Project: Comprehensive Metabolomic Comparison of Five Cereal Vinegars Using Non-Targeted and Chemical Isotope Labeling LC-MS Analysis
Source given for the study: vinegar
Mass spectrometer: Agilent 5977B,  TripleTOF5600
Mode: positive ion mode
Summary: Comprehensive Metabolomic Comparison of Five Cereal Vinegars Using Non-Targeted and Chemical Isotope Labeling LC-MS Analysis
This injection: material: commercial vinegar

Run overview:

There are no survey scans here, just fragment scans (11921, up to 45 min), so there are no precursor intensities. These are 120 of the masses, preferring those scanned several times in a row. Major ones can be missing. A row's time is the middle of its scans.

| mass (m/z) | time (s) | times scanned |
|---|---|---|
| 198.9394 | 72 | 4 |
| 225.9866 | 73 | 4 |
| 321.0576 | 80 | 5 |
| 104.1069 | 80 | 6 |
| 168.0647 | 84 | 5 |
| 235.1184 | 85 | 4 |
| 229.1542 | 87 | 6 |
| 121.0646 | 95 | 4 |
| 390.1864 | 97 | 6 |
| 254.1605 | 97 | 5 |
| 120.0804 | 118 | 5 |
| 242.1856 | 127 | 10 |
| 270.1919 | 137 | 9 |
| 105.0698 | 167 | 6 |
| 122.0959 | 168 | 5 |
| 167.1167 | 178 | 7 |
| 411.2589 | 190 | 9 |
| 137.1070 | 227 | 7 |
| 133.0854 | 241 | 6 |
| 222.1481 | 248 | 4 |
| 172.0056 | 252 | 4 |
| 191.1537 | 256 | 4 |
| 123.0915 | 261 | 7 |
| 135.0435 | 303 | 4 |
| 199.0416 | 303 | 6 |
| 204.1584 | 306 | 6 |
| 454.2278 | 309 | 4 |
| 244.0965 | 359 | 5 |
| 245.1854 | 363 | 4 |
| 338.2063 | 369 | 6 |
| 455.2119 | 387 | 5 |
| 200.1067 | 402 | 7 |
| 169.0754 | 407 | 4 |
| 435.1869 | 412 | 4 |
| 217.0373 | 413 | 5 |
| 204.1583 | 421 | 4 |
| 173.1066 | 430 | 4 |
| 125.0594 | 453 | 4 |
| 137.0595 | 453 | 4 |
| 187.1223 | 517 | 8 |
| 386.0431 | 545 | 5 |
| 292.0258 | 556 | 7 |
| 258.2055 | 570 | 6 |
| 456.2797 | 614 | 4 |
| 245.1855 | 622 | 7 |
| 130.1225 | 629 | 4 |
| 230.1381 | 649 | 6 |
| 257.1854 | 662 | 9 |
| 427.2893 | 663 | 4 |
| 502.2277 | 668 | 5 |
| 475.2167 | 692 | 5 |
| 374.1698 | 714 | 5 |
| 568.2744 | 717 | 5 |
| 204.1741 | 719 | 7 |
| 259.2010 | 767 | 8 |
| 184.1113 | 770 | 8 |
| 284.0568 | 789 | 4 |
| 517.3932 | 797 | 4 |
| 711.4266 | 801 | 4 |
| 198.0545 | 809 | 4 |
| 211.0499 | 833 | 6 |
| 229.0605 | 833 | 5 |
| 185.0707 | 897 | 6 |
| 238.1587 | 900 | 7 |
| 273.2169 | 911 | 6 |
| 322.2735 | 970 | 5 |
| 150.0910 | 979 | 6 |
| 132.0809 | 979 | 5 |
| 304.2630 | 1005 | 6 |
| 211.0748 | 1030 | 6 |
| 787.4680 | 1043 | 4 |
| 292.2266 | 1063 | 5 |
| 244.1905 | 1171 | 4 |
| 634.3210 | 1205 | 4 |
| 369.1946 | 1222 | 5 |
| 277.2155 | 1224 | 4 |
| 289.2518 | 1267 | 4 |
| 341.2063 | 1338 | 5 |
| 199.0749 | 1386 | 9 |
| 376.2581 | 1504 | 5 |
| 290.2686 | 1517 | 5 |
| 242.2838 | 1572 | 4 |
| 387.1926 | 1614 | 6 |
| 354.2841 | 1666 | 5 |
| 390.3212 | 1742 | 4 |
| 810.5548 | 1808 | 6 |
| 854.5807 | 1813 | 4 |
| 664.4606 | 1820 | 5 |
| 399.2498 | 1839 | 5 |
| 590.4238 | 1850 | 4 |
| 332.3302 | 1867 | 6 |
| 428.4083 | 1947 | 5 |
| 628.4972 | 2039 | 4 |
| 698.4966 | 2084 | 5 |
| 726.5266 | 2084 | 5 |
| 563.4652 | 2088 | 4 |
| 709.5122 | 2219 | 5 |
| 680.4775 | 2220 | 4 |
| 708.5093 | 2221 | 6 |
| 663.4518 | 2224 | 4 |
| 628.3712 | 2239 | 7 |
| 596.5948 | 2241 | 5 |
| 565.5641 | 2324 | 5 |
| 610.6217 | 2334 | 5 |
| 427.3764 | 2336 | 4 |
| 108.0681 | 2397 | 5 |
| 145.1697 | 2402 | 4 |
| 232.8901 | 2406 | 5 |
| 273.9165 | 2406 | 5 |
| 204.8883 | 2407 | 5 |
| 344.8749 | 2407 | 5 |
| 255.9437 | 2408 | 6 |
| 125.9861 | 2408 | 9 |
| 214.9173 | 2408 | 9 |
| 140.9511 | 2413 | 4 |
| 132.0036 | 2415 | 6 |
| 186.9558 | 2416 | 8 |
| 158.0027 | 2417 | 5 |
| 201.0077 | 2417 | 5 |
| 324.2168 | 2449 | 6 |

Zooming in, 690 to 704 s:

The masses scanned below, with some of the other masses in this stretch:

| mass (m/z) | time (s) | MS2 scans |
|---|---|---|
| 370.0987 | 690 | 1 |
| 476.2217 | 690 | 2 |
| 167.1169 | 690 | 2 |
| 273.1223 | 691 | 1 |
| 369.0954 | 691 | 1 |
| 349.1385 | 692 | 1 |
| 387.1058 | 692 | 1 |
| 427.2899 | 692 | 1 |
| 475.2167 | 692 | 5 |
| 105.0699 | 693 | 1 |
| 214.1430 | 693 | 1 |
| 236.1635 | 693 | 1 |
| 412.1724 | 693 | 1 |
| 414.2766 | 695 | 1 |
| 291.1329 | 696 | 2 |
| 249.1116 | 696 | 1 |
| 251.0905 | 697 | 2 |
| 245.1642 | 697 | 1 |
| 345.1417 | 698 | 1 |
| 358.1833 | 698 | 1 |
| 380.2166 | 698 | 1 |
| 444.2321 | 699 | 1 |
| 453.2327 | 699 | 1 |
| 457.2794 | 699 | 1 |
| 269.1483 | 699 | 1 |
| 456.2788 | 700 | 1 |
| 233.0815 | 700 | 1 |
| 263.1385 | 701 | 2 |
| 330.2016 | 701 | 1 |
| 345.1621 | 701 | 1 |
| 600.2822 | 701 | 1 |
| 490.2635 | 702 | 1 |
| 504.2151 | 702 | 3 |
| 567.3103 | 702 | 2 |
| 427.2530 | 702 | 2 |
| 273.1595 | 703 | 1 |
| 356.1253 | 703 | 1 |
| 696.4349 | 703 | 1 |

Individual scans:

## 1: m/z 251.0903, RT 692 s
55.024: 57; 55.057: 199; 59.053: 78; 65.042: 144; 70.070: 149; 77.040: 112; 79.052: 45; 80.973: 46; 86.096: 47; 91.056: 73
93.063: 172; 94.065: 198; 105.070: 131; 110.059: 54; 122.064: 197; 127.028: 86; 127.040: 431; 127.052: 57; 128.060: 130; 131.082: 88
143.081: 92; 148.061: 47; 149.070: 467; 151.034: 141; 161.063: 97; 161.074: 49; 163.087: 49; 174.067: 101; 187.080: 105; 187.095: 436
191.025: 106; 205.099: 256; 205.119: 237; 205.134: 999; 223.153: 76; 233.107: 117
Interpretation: Best ion formula, uncertain: C13H15O5+. A better scan would help confirm this. Much of the strong signal is not assigned to this ion.

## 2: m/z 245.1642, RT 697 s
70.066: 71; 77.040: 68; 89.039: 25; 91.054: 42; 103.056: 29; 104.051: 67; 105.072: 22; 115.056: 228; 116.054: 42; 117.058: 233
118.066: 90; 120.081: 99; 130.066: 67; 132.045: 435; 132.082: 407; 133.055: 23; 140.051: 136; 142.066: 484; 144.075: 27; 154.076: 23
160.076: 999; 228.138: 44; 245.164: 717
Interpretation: Ion C15H21N2O+, likely [M+H]+ of C15H20N2O; structure open. Estimated probability 0.99.
Fragment ions: 91.054 C7H7+ | 117.058 C8H7N+• | 118.066 C8H8N+ | 120.081 C8H10N+ | 130.066 C9H8N+ | 132.045 C8H6NO+ | 142.066 C10H8N+ | 160.076 C10H10NO+ loss of C5H11N | 228.138 C15H18NO+ loss of NH3 | 245.164 precursor
Ranked candidates for C15H20N2O [M+H]+: 8% 2'-(2-methylpropyl)spiro[1H-indole-3,3'-pyrrolidine]-2-one, CC(C)CC1NCCC12C(=O)Nc1ccccc12 (in silico) | 6% 2'-tert-butylspiro[1H-indole-3,3'-pyrrolidine]-2-one, CC(C)(C)C1NCCC12C(=O)Nc1ccccc12 | 86% none of these

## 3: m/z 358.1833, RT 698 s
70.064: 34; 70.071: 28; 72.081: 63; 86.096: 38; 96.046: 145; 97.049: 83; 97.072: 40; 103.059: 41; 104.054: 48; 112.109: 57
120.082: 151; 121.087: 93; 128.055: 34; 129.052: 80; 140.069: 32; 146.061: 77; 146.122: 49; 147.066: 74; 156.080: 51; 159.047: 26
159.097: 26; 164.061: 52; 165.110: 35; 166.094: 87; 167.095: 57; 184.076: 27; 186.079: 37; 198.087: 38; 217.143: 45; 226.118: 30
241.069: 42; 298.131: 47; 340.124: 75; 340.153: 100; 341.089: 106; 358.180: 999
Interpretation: Low-mass fragments fit 120.082 C8H10N+, 86.096 C5H12N+, 72.081 C4H10N+, 70.064 C4H8N+. Often a marker: 120.082 (phenylalanine immonium), 70.064 (proline immonium); isomers are possible.

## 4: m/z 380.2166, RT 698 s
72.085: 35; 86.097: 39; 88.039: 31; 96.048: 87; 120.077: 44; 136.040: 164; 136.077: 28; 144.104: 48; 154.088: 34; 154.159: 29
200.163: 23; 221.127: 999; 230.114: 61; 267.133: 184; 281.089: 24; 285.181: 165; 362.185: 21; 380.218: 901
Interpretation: Composition C19H30N3O5+; not identified further. Estimated probability 0.96. Likely class: Carboxylic acids and derivatives.
Fragment ions: 120.077 C3H10N3O2+ | 136.040 C7H6NO2+ | 221.127 C12H17N2O2+ | 230.114 C9H16N3O4+ | 267.133 C13H19N2O4+ | 285.181 C14H25N2O4+ loss of C5H5NO | 380.218 precursor

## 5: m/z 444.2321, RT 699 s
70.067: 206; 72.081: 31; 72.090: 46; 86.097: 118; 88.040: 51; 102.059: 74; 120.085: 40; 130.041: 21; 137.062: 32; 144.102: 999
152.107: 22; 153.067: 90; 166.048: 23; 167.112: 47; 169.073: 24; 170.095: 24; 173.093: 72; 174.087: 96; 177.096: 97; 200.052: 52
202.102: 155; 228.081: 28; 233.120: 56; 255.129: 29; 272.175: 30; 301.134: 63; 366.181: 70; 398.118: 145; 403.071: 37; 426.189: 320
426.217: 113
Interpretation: Low-mass fragments fit 88.040 C3H6NO2+, 86.097 C5H12N+.

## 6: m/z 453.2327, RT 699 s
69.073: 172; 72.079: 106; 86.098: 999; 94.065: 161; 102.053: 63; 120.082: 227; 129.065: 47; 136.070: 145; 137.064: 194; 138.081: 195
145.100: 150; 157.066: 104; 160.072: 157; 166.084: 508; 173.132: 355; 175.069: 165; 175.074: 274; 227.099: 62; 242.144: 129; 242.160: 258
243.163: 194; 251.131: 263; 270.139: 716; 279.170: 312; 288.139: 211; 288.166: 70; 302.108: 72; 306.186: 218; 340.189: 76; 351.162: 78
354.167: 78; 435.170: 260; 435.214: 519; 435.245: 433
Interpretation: Low-mass fragments fit 120.082 C8H10N+, 94.065 C6H8N+. Often a marker: 120.082 (phenylalanine immonium); isomers are possible.

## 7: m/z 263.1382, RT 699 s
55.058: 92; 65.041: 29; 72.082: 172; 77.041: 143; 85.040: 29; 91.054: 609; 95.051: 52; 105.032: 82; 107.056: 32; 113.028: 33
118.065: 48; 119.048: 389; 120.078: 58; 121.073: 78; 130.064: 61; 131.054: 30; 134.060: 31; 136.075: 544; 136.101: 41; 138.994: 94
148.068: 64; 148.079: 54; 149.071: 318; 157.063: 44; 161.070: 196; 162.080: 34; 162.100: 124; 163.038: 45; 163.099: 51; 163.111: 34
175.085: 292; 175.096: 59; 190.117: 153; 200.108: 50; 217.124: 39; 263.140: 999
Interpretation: Best ion formula, uncertain: C14H19N2O3+. Estimated probability 0.57.
Fragment ions: 72.082 C4H10N+ | 85.040 C3H5N2O+ | 91.054 C7H7+ | 118.065 C8H8N+ | 119.048 C8H7O+ | 134.060 C8H8NO+ | 136.075 C8H10NO+ | 149.071 C8H9N2O+ | 163.038 C9H7O3+ | 163.111 C11H15O+ | 200.108 C13H14NO+ loss of CH5NO2 | 263.140 precursor

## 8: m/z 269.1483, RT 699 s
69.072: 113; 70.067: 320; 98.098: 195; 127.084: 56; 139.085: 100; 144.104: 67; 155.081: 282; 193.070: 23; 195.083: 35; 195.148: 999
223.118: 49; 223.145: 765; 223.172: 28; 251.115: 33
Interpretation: Best ion formula, uncertain: C13H21N2O4+. A better scan would help confirm this.

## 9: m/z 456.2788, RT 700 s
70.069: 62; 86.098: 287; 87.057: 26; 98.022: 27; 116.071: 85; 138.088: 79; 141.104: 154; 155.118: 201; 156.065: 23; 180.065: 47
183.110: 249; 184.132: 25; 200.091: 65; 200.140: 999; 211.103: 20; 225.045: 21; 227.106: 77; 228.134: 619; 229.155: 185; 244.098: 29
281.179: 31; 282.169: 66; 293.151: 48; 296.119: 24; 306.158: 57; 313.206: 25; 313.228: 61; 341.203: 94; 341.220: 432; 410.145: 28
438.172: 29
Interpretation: Ion C21H38N5O6+, likely [M+H]+ of C21H37N5O6; structure open. Estimated probability 0.96.
Fragment ions: 86.098 C5H12N+ | 116.071 C5H10NO2+ | 138.088 C3H12N3O3+ | 155.118 C8H15N2O+ | 183.110 C4H15N4O4+ | 200.091 C9H14NO4+ | 200.140 C9H18N3O2+ | 227.106 C15H15O2+ | 228.134 C10H18N3O3+ | 229.155 C11H21N2O3+ | 293.151 C15H21N2O4+ | 313.228 C20H29N2O+ | 341.220 C16H29N4O4+

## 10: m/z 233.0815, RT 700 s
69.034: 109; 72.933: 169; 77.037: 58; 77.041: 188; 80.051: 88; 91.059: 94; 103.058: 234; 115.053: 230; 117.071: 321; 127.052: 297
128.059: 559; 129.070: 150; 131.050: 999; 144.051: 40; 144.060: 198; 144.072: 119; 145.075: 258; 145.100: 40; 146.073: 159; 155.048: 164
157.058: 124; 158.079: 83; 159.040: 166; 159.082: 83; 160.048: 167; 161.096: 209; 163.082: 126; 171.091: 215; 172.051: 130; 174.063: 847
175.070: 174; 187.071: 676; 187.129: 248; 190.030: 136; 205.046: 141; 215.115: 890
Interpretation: Best ion formula, uncertain: C13H13O4+. This ion alone may not settle the call. Much of the strong signal is not assigned to this ion.

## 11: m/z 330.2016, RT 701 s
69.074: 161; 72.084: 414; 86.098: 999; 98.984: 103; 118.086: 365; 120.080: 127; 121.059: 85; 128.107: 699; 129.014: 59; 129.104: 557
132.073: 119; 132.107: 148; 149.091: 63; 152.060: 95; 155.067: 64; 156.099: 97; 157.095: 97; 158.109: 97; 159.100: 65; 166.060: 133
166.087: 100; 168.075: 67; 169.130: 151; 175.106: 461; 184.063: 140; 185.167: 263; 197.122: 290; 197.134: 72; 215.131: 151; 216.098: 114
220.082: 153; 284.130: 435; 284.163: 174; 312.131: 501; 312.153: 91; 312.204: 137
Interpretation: Best ion formula, uncertain: C15H28N3O5+.

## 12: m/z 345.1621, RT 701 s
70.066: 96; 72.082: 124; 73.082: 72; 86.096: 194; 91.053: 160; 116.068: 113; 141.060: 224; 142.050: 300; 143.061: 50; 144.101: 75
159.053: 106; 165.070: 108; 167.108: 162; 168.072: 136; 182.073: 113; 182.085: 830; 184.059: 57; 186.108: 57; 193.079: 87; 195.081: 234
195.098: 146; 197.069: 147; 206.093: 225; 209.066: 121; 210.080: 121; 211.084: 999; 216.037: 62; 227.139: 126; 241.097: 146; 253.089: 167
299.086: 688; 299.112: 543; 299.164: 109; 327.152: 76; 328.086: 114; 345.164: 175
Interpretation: Low-mass fragments fit 142.050 C6H8NO3+, 86.096 C5H12N+, 72.082 C4H10N+, 70.066 C4H8N+. Often a marker: 86.096 (leucine or isoleucine immonium); isomers are possible.

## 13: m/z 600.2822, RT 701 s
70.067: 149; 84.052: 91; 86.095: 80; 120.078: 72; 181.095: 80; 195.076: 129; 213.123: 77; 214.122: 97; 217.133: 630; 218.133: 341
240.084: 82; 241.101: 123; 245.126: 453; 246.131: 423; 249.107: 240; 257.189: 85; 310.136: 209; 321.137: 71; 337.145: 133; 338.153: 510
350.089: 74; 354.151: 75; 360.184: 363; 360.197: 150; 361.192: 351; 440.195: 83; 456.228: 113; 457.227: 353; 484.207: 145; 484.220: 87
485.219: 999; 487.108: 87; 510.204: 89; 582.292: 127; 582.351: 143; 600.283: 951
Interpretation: Ion C29H39N6O8+, likely [M+H]+ of C29H38N6O8; structure open. Estimated probability 0.85. Likely class: Polypeptides. The selected precursor is its M+1 isotope peak.

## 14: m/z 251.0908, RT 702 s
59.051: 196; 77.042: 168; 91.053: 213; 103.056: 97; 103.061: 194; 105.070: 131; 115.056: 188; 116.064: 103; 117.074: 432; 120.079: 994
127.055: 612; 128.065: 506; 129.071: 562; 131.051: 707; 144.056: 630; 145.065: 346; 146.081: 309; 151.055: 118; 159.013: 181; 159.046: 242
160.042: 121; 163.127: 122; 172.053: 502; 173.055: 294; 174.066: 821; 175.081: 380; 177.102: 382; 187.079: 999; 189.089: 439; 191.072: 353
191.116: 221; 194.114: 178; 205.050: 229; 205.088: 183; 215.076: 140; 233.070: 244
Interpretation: Precursor loses C2H6O to 205.050. Low-mass fragments fit 151.055 C12H7+, 146.081 C6H12NO3+, 129.071 C10H9+, 127.055 C10H7+, 105.070 C8H9+.

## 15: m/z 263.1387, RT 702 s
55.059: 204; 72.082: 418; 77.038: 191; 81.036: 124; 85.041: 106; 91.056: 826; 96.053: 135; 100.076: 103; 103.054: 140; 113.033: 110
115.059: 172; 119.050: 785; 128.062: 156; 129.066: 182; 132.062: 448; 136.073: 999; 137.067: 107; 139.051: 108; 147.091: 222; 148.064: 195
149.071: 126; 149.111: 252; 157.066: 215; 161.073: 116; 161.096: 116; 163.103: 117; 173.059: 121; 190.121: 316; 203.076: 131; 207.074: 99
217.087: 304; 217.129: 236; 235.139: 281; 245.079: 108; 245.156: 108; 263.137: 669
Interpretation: Ion C14H19N2O3+, likely [M+H]+ of C14H18N2O3; structure open.

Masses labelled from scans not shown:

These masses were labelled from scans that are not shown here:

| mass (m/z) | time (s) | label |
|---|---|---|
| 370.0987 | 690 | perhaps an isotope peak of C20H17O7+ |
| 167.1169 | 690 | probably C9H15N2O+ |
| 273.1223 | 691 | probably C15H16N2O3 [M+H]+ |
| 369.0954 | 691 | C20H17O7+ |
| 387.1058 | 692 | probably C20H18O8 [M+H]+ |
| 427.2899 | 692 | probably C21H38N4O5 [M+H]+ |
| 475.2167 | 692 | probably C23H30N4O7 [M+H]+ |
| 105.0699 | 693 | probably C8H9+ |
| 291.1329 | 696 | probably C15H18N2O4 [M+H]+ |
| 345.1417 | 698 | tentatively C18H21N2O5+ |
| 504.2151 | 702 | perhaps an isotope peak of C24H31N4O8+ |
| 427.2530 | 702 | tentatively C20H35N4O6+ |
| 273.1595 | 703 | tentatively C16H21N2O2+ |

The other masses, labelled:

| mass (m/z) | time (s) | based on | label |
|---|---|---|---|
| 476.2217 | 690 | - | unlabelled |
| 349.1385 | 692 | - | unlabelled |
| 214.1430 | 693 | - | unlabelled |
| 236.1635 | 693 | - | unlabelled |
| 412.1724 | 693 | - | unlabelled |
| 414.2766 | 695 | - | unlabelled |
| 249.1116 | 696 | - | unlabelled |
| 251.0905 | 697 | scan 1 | tentatively C13H15O5+ (the spectrum may be mixed) |
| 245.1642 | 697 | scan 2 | probably C15H20N2O [M+H]+ |
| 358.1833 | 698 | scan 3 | unlabelled |
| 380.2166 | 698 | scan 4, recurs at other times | C19H30N3O5+ (perhaps background, or a peak's tail) |
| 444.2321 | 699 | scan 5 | unlabelled |
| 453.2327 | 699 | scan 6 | unlabelled |
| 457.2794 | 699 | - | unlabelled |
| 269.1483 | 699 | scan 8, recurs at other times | tentatively C13H21N2O4+ (perhaps background, or a peak's tail) |
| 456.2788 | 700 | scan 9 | probably C21H37N5O6 [M+H]+ |
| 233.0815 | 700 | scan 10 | tentatively C13H13O4+ (the spectrum may be mixed) |
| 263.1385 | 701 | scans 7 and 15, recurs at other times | probably C14H18N2O3 [M+H]+ (perhaps background, or a peak's tail) |
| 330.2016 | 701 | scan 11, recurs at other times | tentatively C15H28N3O5+ (perhaps background, or a peak's tail) |
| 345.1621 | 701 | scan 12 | unlabelled |
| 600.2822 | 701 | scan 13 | perhaps an isotope peak of C29H39N6O8+ |
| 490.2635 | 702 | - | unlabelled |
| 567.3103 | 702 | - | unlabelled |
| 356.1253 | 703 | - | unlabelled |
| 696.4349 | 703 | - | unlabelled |